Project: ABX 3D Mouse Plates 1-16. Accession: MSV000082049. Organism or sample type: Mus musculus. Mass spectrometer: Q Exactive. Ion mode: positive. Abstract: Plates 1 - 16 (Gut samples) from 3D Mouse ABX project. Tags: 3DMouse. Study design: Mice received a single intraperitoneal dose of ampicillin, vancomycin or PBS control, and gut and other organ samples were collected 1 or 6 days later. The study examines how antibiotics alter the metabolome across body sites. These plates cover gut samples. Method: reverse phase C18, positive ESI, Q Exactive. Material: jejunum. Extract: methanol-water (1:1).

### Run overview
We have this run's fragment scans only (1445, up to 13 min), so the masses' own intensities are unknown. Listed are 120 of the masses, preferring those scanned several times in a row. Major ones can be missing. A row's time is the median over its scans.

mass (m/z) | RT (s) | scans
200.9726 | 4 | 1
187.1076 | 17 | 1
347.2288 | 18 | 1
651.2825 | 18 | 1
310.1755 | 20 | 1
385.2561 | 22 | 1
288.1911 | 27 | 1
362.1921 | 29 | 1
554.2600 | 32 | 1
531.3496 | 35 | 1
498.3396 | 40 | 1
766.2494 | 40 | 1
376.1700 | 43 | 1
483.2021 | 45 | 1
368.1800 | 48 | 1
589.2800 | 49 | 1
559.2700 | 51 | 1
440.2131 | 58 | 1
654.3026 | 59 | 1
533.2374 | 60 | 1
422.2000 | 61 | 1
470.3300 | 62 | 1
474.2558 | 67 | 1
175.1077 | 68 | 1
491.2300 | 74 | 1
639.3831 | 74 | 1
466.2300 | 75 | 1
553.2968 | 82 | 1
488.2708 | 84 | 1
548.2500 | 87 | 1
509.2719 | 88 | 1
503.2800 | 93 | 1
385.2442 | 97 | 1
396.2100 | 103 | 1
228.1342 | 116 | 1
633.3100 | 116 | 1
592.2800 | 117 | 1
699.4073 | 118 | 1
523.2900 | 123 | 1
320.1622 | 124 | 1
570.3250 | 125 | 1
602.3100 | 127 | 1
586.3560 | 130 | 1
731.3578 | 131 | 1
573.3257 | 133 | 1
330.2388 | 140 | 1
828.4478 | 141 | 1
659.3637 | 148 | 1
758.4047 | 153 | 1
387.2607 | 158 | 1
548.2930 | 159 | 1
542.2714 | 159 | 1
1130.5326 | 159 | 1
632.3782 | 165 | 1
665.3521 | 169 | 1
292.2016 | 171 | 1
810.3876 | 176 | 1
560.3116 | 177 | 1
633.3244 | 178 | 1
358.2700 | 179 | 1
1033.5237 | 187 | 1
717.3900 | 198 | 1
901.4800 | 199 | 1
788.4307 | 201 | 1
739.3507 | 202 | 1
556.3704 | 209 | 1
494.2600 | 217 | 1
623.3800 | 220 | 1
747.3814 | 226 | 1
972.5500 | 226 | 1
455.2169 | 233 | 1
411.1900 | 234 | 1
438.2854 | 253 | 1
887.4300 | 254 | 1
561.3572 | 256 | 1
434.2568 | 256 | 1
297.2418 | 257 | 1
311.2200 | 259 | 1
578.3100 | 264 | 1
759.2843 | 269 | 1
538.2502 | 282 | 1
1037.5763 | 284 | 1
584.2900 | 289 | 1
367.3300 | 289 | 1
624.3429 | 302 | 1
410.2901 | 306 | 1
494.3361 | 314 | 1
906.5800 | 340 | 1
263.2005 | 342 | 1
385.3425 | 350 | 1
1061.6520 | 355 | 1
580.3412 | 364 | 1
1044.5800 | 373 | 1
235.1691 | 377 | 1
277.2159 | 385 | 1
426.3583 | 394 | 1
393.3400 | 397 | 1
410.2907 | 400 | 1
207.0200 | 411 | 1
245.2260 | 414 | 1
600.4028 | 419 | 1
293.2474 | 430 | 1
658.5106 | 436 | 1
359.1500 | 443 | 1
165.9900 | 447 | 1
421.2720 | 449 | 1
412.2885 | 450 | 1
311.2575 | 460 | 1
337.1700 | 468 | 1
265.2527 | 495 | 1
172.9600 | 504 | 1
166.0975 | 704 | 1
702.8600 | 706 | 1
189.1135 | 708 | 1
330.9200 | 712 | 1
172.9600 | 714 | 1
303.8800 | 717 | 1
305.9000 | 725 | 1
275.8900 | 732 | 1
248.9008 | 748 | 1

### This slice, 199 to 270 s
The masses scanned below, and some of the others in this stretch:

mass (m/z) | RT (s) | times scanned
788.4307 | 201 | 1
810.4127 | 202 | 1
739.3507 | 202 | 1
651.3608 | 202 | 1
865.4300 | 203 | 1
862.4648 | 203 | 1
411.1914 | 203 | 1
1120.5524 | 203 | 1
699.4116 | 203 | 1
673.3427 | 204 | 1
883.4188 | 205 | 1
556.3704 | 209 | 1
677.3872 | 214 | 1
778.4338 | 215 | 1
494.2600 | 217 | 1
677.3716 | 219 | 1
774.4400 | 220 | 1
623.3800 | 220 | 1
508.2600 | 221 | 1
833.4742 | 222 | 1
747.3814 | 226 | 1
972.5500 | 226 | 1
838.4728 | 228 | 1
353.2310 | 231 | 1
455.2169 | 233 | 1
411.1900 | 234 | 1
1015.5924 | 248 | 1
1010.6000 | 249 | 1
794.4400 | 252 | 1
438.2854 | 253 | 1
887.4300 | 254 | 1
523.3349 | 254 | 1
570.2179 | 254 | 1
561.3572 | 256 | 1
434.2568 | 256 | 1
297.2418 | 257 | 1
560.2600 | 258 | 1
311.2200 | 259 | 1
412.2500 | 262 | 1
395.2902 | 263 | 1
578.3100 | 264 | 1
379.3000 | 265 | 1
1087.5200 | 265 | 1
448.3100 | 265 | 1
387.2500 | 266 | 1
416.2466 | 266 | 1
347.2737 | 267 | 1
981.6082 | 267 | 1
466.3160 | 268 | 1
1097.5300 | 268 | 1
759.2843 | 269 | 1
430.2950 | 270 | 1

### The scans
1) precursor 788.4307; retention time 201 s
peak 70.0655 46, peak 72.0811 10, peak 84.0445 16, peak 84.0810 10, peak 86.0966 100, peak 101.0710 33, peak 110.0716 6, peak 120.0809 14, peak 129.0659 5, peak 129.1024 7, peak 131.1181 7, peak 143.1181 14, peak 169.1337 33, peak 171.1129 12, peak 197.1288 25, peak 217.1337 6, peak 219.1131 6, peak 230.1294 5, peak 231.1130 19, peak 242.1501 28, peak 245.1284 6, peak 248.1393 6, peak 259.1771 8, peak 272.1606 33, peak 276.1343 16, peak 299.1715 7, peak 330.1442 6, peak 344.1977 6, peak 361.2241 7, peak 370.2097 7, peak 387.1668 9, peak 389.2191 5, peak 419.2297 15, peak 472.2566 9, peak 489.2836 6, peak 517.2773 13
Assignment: C37H58N9O10+; most likely C37H57N9O10 as [M+H]+. No structure assigned. Class: Polypeptides.
Annotated peaks: 70.0655: C4H8N+ | 72.0811: C4H10N+ | 84.0445: C4H6NO+ | 84.0810: C5H10N+ | 86.0966: C5H12N+ | 101.0710: C4H9N2O+ | 110.0716: C5H8N3+ | 120.0809: C8H10N+ | 129.0659: C5H9N2O2+ | 131.1181: C6H15N2O+ | 143.1181: C7H15N2O+ | 169.1337: C9H17N2O+ | 171.1129: C8H15N2O2+ | 197.1288: C10H17N2O2+ | 217.1337: C13H17N2O+ | 219.1131: C12H15N2O2+ | 230.1294: C13H16N3O+ | 231.1130: C13H15N2O2+ | 242.1501: C11H20N3O3+ | 245.1284: C14H17N2O2+ | 248.1393: C13H18N3O2+ | 259.1771: C11H23N4O3+ | 272.1606: C12H22N3O4+ | 276.1343: C14H18N3O3+ | 330.1442: C17H20N3O4+ | 344.1977: C19H26N3O3+

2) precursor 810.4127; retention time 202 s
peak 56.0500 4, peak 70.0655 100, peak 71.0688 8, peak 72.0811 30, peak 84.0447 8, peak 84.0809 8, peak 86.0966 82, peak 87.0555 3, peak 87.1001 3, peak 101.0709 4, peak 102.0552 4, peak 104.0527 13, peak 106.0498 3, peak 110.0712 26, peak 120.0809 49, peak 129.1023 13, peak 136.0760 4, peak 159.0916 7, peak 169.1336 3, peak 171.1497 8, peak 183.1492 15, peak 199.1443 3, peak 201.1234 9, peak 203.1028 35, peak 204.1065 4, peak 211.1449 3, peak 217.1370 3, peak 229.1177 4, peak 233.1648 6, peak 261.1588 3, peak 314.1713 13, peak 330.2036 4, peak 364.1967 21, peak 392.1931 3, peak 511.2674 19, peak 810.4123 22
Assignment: Comes out with scan 1, and the two masses fit one molecule, C37H57N9O10, as [M+H]+ there and [M+Na]+ here. The ion is then C37H57N9NaO10+.
Annotated peaks: 70.0655: C4H8N+ | 72.0811: C4H10N+ | 84.0447: C4H6NO+ | 84.0809: C5H10N+ | 86.0966: C5H12N+ | 102.0552: C4H8NO2+ | 110.0712: C5H8N3+ | 120.0809: C8H10N+ | 136.0760: C8H10NO+ | 159.0916: C10H11N2+ | 171.1497: C9H19N2O+ | 183.1492: C10H19N2O+ | 201.1234: C9H17N2O3+ | 203.1028: C8H15N2O4+ | 233.1648: C14H21N2O+ | 810.4123: C37H57N9NaO10+ (precursor)

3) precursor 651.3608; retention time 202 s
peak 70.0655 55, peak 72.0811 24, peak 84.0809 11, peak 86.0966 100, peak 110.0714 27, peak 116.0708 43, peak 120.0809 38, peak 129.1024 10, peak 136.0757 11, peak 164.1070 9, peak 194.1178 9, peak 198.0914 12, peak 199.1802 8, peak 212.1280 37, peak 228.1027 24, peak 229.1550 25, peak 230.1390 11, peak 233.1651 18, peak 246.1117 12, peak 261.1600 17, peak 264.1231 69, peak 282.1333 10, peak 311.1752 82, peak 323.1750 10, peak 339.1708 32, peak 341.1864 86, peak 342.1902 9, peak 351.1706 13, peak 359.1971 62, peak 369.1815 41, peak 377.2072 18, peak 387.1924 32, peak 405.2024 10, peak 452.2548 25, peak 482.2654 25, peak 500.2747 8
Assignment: Best ion formula, uncertain: C32H51N4O10+.
Annotated peaks: 70.0655: C4H8N+ | 72.0811: C4H10N+ | 84.0809: C5H10N+ | 86.0966: C5H12N+ | 110.0714: C5H8N3+ | 116.0708: C5H10NO2+ | 120.0809: C8H10N+ | 136.0757: C8H10NO+ | 164.1070: C10H14NO+ | 194.1178: C11H16NO2+ | 198.0914: C13H12NO+ | 199.1802: C11H23N2O+ | 212.1280: C11H18NO3+ | 228.1027: C14H14NO2+ | 229.1550: C11H21N2O3+ | 230.1390: C11H20NO4+ | 233.1651: C14H21N2O+ | 261.1600: C15H21N2O2+ | 264.1231: C14H18NO4+ | 282.1333: C14H20NO5+ | 311.1752: C19H23N2O2+ | 323.1750: C20H23N2O2+ | 339.1708: C20H23N2O3+ | 341.1864: C20H25N2O3+ | 351.1706: C21H23N2O3+ | 359.1971: C20H27N2O4+ | 369.1815: C21H25N2O4+ | 377.2072: C20H29N2O5+ | 387.1924: C21H27N2O5+ | 405.2024: C21H29N2O6+ | 452.2548: C28H36O5+• | 482.2654: C29H38O6+• | 500.2747: C27H38N3O6+

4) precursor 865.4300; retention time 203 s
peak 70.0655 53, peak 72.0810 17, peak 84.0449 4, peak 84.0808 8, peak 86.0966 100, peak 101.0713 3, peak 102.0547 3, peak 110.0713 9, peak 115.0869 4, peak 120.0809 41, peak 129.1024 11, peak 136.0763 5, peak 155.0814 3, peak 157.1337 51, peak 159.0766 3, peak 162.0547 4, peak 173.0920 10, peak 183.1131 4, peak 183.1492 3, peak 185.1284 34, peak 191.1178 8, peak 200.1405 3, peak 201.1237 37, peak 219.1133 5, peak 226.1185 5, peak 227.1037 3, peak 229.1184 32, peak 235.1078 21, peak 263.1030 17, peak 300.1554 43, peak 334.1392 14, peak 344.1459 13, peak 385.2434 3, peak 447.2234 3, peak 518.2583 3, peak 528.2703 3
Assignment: Best ion formula, uncertain: C39H61N8O14+.
Annotated peaks: 70.0655: C4H8N+ | 72.0810: C4H10N+ | 84.0808: C5H10N+ | 86.0966: C5H12N+ | 110.0713: C5H8N3+ | 115.0869: C5H11N2O+ | 120.0809: C8H10N+ | 136.0763: C8H10NO+ | 157.1337: C8H17N2O+ | 173.0920: C7H13N2O3+ | 185.1284: C9H17N2O2+ | 191.1178: C11H15N2O+ | 201.1237: C9H17N2O3+ | 219.1133: C12H15N2O2+ | 226.1185: C10H16N3O3+ | 229.1184: C10H17N2O4+ | 235.1078: C12H15N2O3+ | 300.1554: C13H22N3O5+ | 334.1392: C16H20N3O5+

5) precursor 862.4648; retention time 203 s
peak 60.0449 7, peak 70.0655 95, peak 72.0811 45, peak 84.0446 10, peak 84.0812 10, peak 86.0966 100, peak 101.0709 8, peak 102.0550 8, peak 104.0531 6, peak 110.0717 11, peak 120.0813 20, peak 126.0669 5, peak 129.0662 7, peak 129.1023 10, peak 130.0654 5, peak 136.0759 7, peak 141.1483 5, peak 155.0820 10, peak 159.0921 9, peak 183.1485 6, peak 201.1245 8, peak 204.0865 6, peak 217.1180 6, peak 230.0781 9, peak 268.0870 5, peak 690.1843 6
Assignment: Low-mass fragments fit 159.0921 C10H11N2+, 155.0820 C7H11N2O2+, 136.0759 C8H10NO+, 129.0662 C5H9N2O2+, 120.0813 C8H10N+, 102.0550 C4H8NO2+, 101.0709 C4H9N2O+, 86.0966 C5H12N+, 84.0812 C5H10N+, 84.0446 C4H6NO+, 72.0811 C4H10N+, 70.0655 C4H8N+, 60.0449 C2H6NO+. Commonly read as 120.0813 (phenylalanine immonium), 86.0966 (leucine or isoleucine immonium), 70.0655 (proline immonium), though other structures fit.

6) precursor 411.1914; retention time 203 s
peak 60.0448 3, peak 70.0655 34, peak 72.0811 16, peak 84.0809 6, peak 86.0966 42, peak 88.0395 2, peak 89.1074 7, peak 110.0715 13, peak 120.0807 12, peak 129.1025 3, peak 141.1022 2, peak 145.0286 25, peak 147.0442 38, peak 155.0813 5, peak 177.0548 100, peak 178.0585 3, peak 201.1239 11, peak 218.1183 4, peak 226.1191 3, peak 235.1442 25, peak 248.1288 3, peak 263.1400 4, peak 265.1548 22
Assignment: Tentatively COc1cc(C=CC(=O)NCCCCNC(=O)C=Cc2ccc(O)cc2)ccc1O (C23H26N2O5, [M+H]+). Class: Cinnamic acids and derivatives.
Annotated peaks: 70.0655: C4H8N+ | 72.0811: C4H10N+ | 84.0809: C5H10N+ | 86.0966: C5H12N+ | 89.1074: C4H13N2+ | 120.0807: C8H10N+ | 145.0286: C9H5O2+ | 147.0442: C9H7O2+ | 155.0813: C7H11N2O2+ | 177.0548: C10H9O3+ | 201.1239: C9H17N2O3+ | 218.1183: C13H16NO2+ | 235.1442: C13H19N2O2+ | 265.1548: C14H21N2O3+
Structure candidates for C23H26N2O5 [M+H]+, most likely first: COc1cc(C=CC(=O)NCCCCNC(=O)C=Cc2ccc(O)cc2)ccc1O, p=61% | Coumaroyl feruloylputrescine, COc1cc(C=CC(=O)N(CCCCN)C(=O)C=Cc2ccc(O)cc2)ccc1O, p=9% | not listed, p=30%

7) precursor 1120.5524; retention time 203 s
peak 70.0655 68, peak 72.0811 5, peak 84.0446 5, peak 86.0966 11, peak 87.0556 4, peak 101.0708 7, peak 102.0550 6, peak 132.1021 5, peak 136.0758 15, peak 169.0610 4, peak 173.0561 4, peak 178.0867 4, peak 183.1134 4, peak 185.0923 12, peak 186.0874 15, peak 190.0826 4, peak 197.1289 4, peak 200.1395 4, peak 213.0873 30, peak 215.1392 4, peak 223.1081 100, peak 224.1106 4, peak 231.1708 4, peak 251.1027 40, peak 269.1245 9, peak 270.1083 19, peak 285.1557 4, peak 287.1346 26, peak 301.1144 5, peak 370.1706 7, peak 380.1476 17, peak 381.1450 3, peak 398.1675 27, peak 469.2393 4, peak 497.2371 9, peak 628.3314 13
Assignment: Low-mass fragments fit 136.0758 C8H10NO+, 102.0550 C4H8NO2+, 101.0708 C4H9N2O+, 86.0966 C5H12N+, 84.0446 C4H6NO+, 70.0655 C4H8N+. Commonly read as 136.0758 (tyrosine immonium), 70.0655 (proline immonium), though other structures fit.

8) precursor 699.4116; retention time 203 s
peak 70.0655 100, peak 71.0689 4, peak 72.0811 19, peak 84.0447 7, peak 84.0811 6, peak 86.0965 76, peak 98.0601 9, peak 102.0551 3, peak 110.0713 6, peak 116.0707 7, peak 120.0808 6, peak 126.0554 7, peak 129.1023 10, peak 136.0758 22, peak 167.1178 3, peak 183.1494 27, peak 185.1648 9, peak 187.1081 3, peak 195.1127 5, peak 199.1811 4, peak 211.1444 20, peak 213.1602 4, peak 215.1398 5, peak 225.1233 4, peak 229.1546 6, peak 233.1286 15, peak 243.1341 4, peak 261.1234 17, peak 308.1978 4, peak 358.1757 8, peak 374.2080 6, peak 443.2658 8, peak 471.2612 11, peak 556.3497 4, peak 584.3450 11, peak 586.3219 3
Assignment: C36H55N6O8+; most likely C36H54N6O8 as [M+H]+. No structure assigned. Class: Polypeptides.
Annotated peaks: 70.0655: C4H8N+ | 72.0811: C4H10N+ | 84.0447: C4H6NO+ | 84.0811: C5H10N+ | 86.0965: C5H12N+ | 98.0601: C5H8NO+ | 110.0713: C5H8N3+ | 116.0707: C5H10NO2+ | 120.0808: C8H10N+ | 126.0554: C6H8NO2+ | 136.0758: C8H10NO+ | 183.1494: C10H19N2O+ | 185.1648: C10H21N2O+ | 195.1127: C10H15N2O2+ | 211.1444: C11H19N2O2+ | 213.1602: C11H21N2O2+ | 215.1398: C10H19N2O3+ | 225.1233: C11H17N2O3+ | 229.1546: C11H21N2O3+ | 233.1286: C13H17N2O2+ | 261.1234: C14H17N2O3+ | 308.1978: C16H26N3O3+ | 358.1757: C19H24N3O4+ | 374.2080: C20H28N3O4+ | 471.2612: C25H35N4O5+ | 556.3497: C30H46N5O5+ | 584.3450: C31H46N5O6+

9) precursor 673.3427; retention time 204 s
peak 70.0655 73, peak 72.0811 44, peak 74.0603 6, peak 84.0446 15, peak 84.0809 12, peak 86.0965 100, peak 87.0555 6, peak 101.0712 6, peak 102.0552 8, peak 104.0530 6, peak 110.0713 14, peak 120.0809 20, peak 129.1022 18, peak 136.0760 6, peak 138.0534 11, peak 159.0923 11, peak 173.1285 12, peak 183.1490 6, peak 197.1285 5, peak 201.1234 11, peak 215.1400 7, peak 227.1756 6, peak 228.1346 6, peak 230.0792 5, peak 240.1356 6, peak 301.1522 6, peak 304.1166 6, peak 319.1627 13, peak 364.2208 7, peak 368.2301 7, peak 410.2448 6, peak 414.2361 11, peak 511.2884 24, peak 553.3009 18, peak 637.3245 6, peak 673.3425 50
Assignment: Best ion formula, uncertain: C32H50N4NaO10+.
Annotated peaks: 70.0655: C4H8N+ | 72.0811: C4H10N+ | 74.0603: C3H8NO+ | 84.0446: C4H6NO+ | 84.0809: C5H10N+ | 86.0965: C5H12N+ | 87.0555: C3H7N2O+ | 101.0712: C4H9N2O+ | 102.0552: C4H8NO2+ | 110.0713: C5H8N3+ | 120.0809: C8H10N+ | 136.0760: C8H10NO+ | 138.0534: C5H9NNaO2+ | 159.0923: C10H11N2+ | 173.1285: C8H17N2O2+ | 183.1490: C10H19N2O+ | 197.1285: C10H17N2O2+ | 201.1234: C9H17N2O3+ | 227.1756: C12H23N2O2+ | 228.1346: C10H18N3O3+ | 230.0792: C11H13NNaO3+ | 304.1166: C14H19NNaO5+ | 364.2208: C17H31N3NaO4+ | 368.2301: C20H31N3NaO2+ | 410.2448: C24H32N3O3+ | 414.2361: C21H33N3NaO4+ | 673.3425: C32H50N4NaO10+ (precursor)

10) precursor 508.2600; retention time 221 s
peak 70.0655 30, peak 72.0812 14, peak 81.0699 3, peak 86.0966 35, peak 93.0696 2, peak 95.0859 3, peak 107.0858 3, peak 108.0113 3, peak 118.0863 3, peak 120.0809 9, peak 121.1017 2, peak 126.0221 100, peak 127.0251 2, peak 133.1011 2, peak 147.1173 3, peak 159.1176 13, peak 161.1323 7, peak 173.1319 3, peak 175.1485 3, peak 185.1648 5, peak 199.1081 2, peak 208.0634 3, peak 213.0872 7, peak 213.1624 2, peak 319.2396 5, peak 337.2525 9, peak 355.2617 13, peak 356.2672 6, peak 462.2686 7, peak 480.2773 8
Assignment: Low-mass fragments fit 161.1323 C12H17+, 159.1176 C12H15+, 120.0809 C8H10N+, 86.0966 C5H12N+, 72.0812 C4H10N+, 70.0655 C4H8N+. Commonly read as 86.0966 (leucine or isoleucine immonium), 70.0655 (proline immonium), though other structures fit.

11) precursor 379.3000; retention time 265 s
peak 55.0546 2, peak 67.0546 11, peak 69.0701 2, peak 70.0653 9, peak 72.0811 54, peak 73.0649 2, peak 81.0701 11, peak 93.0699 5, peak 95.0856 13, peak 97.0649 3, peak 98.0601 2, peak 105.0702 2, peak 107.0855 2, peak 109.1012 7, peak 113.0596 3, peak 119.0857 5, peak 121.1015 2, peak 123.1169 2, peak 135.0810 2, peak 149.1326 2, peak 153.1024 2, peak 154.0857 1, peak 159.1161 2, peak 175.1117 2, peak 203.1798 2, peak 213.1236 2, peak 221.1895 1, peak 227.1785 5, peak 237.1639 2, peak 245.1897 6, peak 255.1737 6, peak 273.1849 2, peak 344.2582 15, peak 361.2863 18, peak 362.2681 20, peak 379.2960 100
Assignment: Low-mass fragments fit 119.0857 C9H11+, 109.1012 C8H13+, 95.0856 C7H11+, 93.0699 C7H9+, 81.0701 C6H9+, 72.0811 C4H10N+, 70.0653 C4H8N+, 67.0546 C5H7+. Commonly read as 70.0653 (proline immonium), though other structures fit.

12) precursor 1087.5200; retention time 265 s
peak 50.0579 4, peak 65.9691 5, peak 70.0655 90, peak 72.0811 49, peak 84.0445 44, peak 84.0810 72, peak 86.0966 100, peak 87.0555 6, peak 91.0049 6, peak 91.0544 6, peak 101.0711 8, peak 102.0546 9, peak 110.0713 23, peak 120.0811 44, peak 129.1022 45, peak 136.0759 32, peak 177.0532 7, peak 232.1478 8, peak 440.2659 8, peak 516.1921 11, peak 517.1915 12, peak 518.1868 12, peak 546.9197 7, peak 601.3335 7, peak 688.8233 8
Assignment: Low-mass fragments fit 136.0759 C8H10NO+, 120.0811 C8H10N+, 110.0713 C5H8N3+, 102.0546 C4H8NO2+, 101.0711 C4H9N2O+, 91.0544 C7H7+, 87.0555 C3H7N2O+, 86.0966 C5H12N+, 84.0810 C5H10N+, 84.0445 C4H6NO+, 72.0811 C4H10N+, 70.0655 C4H8N+. Commonly read as 136.0759 (tyrosine immonium), 120.0811 (phenylalanine immonium), 110.0713 (histidine immonium), though other structures fit.

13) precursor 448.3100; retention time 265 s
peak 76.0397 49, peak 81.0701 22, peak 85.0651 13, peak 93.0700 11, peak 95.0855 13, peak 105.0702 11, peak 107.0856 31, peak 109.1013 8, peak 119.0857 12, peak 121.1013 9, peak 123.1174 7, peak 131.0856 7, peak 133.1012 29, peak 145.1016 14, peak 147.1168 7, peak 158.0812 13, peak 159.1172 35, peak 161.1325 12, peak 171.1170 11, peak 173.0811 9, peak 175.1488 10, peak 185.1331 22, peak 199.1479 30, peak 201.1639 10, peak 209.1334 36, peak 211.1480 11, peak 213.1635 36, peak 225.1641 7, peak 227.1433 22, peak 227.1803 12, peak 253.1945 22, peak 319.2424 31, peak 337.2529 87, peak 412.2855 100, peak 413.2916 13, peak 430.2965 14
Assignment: Low-mass fragments fit 171.1170 C13H15+, 161.1325 C12H17+, 159.1172 C12H15+, 158.0812 C7H12NO3+, 147.1168 C11H15+, 145.1016 C11H13+, 133.1012 C10H13+, 131.0856 C10H11+, 123.1174 C9H15+, 121.1013 C9H13+, 119.0857 C9H11+, 109.1013 C8H13+, 107.0856 C8H11+, 105.0702 C8H9+, 95.0855 C7H11+, 93.0700 C7H9+, 85.0651 C5H9O+, 81.0701 C6H9+, 76.0397 C2H6NO2+.

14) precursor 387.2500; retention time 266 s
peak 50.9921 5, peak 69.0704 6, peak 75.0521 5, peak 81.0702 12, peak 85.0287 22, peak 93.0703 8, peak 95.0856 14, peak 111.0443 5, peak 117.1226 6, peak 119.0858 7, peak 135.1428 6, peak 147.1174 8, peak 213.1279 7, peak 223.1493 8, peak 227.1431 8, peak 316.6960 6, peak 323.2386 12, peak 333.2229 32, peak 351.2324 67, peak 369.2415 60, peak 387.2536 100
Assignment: Best ion formula, uncertain: C24H35O4+.
Annotated peaks: 69.0704: C5H9+ | 81.0702: C6H9+ | 85.0287: C4H5O2+ | 93.0703: C7H9+ | 95.0856: C7H11+ | 111.0443: C6H7O2+ | 119.0858: C9H11+ | 147.1174: C11H15+ | 213.1279: C15H17O+ | 223.1493: C17H19+ | 227.1431: C16H19O+ | 323.2386: C23H31O+ | 333.2229: C24H29O+ | 351.2324: C24H31O2+ | 369.2415: C24H33O3+ | 387.2536: C24H35O4+ (precursor)
Structure candidates, most likely first: Bufalin, CC12CCC(O)CC1CCC1C2CCC2(C)C(c3ccc(=O)oc3)CCC12O as [M+H]+, p=19% | 12alpha-hydroxy-3-oxochola-4,6-dien-24-oate, CC(CCC(=O)O)C1CCC2C3C=CC4=CC(=O)CCC4(C)C3CC(O)C12C as [M+H]+, p=14% | 2beta,3beta-Dihydroxy-6-oxo-5alpha-chol-7-en-24-oic acid, CC(CCC(=O)O)C1CCC2C3=CC(=O)C4CC(O)C(O)CC4(C)C3CCC21C as [M+H-H2O]+, p=10% | 3alpha,12alpha-Dihydroxy-6-oxo-5beta-chol-7-en-24-oic Acid, CC(CCC(=O)O)C1CCC2C3=CC(=O)C4CC(O)CCC4(C)C3CC(O)C21C as [M+H-H2O]+, p=4% | not listed, p=53%

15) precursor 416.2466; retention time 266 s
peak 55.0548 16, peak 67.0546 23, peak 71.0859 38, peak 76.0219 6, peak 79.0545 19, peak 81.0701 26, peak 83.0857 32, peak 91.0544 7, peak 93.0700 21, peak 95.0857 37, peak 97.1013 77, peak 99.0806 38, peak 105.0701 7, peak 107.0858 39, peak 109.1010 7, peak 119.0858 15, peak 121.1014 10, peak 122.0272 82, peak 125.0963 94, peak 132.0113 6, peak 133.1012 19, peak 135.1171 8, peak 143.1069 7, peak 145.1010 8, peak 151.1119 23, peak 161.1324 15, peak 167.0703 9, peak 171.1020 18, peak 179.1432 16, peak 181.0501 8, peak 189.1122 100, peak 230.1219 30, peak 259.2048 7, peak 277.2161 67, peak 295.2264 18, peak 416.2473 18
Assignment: C21H38NO5S+; most likely C21H37NO5S as [M+H]+. No structure assigned.
Annotated peaks: 55.0548: C4H7+ | 67.0546: C5H7+ | 71.0859: C5H11+ | 76.0219: C2H6NS+ | 79.0545: C6H7+ | 81.0701: C6H9+ | 83.0857: C6H11+ | 91.0544: C7H7+ | 93.0700: C7H9+ | 95.0857: C7H11+ | 97.1013: C7H13+ | 99.0806: C6H11O+ | 105.0701: C8H9+ | 107.0858: C8H11+ | 109.1010: C8H13+ | 119.0858: C9H11+ | 121.1014: C9H13+ | 122.0272: C3H8NO2S+ | 125.0963: C8H13O+ | 132.0113: C4H6NO2S+ | 133.1012: C10H13+ | 135.1171: C10H15+ | 143.1069: C8H15O2+ | 145.1010: C11H13+ | 151.1119: C10H15O+ | 161.1324: C12H17+ | 167.0703: C9H11O3+ | 171.1020: C9H15O3+ | 179.1432: C12H19O+ | 181.0501: C9H9O4+ | 189.1122: C9H17O4+ | 230.1219: C11H20NO2S+ | 259.2048: C18H27O+ | 277.2161: C18H29O2+ | 295.2264: C18H31O3+ | 416.2473: C21H38NO5S+ (precursor)
Structure candidates for C21H37NO5S [M+H]+, most likely first: CCCCCC=CC(CC(=O)CCCCCCCC(=O)O)SCC(N)C(=O)O (in silico), p=15% | not listed, p=85%

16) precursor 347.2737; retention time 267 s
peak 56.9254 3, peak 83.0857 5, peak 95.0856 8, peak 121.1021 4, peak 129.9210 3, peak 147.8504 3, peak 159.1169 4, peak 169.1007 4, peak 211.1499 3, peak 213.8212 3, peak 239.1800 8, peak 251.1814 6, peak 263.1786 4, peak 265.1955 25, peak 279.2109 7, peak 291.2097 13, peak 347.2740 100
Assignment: Best ion formula, uncertain: C26H35+. This scan alone may not settle the call.
Annotated peaks: 83.0857: C6H11+ | 95.0856: C7H11+ | 121.1021: C9H13+ | 159.1169: C12H15+ | 169.1007: C13H13+ | 239.1800: C18H23+ | 263.1786: C20H23+ | 265.1955: C20H25+ | 279.2109: C21H27+ | 291.2097: C22H27+ | 347.2740: C26H35+ (precursor)

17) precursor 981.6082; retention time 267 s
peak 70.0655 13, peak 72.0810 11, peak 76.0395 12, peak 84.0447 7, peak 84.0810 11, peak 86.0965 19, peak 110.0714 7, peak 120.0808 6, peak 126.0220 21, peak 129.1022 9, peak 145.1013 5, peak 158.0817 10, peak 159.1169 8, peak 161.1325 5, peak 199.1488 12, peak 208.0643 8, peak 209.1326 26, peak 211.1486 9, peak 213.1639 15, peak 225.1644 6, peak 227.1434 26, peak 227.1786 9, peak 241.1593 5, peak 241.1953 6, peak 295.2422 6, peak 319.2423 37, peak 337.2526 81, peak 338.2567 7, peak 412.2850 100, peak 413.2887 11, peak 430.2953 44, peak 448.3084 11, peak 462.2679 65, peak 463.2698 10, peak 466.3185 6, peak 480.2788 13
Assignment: Low-mass fragments fit 159.1169 C12H15+, 158.0817 C7H12NO3+, 120.0808 C8H10N+, 110.0714 C5H8N3+, 86.0965 C5H12N+, 84.0810 C5H10N+, 84.0447 C4H6NO+, 76.0395 C2H6NO2+, 72.0810 C4H10N+, 70.0655 C4H8N+. Commonly read as 86.0965 (leucine or isoleucine immonium), though other structures fit.

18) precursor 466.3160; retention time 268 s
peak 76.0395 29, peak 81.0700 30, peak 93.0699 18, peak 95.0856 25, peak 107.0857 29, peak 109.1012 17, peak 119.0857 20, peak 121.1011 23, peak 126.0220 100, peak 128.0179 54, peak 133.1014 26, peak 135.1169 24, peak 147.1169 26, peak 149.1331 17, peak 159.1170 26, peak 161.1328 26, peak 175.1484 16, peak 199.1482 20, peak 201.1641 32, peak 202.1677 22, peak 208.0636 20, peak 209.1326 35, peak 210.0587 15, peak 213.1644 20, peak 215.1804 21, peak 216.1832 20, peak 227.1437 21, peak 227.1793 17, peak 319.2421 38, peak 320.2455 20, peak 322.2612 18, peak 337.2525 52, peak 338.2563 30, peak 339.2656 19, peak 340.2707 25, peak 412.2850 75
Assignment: Composition C26H44NO6+; not identified further. Class: Steroids and steroid derivatives.
Annotated peaks: 76.0395: C2H6NO2+ | 81.0700: C6H9+ | 93.0699: C7H9+ | 95.0856: C7H11+ | 107.0857: C8H11+ | 109.1012: C8H13+ | 119.0857: C9H11+ | 121.1011: C9H13+ | 133.1014: C10H13+ | 135.1169: C10H15+ | 147.1169: C11H15+ | 149.1331: C11H17+ | 159.1170: C12H15+ | 161.1328: C12H17+ | 175.1484: C13H19+ | 199.1482: C15H19+ | 201.1641: C15H21+ | 209.1326: C16H17+ | 213.1644: C16H21+ | 215.1804: C16H23+ | 227.1437: C16H19O+ | 227.1793: C17H23+ | 319.2421: C24H31+ | 337.2525: C24H33O+ | 412.2850: C26H38NO3+

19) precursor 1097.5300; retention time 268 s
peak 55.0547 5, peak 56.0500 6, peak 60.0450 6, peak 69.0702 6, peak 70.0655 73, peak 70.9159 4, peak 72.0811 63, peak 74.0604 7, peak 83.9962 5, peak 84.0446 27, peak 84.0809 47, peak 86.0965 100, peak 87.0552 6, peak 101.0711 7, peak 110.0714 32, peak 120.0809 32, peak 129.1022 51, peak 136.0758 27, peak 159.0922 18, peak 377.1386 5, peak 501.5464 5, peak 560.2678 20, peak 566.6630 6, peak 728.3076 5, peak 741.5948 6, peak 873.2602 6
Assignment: Low-mass fragments fit 159.0922 C10H11N2+, 136.0758 C8H10NO+, 120.0809 C8H10N+, 110.0714 C5H8N3+, 101.0711 C4H9N2O+, 87.0552 C3H7N2O+, 86.0965 C5H12N+, 84.0809 C5H10N+, 84.0446 C4H6NO+, 74.0604 C3H8NO+, 72.0811 C4H10N+, 70.0655 C4H8N+, 69.0702 C5H9+, 60.0450 C2H6NO+, 56.0500 C3H6N+, 55.0547 C4H7+. Commonly read as 159.0922 (tryptophan immonium), 136.0758 (tyrosine immonium), 120.0809 (phenylalanine immonium), though other structures fit.

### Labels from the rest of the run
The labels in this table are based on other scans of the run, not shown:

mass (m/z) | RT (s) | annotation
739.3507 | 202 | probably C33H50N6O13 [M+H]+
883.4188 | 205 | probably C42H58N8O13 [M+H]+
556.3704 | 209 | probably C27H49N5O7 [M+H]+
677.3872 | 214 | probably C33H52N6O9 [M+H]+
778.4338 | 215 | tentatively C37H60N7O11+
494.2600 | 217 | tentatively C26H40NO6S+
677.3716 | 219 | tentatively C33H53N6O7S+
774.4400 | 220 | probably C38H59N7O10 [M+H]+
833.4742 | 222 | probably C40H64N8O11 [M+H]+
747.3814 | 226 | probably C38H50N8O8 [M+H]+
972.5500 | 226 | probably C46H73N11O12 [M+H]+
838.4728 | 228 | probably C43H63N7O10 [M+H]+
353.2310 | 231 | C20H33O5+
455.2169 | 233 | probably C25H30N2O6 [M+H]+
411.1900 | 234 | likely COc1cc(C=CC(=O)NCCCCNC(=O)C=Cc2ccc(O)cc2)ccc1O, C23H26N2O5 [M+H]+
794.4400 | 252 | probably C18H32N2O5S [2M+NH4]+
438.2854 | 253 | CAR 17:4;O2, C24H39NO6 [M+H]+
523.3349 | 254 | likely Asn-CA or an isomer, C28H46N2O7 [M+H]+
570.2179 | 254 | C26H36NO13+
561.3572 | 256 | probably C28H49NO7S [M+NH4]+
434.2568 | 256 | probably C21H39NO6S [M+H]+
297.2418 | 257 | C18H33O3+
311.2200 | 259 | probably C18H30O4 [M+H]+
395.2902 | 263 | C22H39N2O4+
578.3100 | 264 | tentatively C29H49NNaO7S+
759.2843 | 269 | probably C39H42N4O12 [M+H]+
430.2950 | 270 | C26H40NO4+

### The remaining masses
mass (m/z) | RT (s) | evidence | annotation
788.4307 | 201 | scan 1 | probably C37H57N9O10 [M+H]+
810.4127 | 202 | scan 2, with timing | probably [M+Na]+ of the molecule that gives 788.4307 (C37H57N9O10)
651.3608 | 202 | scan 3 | tentatively C32H51N4O10+
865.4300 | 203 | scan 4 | tentatively C39H61N8O14+
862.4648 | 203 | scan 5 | unassigned
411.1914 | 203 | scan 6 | tentatively COc1cc(C=CC(=O)NCCCCNC(=O)C=Cc2ccc(O)cc2)ccc1O, C23H26N2O5 [M+H]+
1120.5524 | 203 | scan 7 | unassigned
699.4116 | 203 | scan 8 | probably C36H54N6O8 [M+H]+
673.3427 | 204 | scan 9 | tentatively C32H50N4NaO10+
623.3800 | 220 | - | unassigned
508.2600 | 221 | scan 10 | unassigned
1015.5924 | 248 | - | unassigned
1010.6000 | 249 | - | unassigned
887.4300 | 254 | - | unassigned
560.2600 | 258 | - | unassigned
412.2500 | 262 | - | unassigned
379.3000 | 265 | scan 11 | unassigned
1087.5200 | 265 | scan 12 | unassigned
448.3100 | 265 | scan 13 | unassigned
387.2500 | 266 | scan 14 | tentatively C24H35O4+
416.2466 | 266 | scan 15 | probably C21H37NO5S [M+H]+
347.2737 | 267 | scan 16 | tentatively C26H35+
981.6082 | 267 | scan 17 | unassigned
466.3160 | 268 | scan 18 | C26H44NO6+
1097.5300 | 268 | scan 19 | unassigned

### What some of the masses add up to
- At 201 s, 2 masses probably come from one molecule, C37H57N9O10: 788.4307 [M+H]+ and 810.4127 [M+Na]+.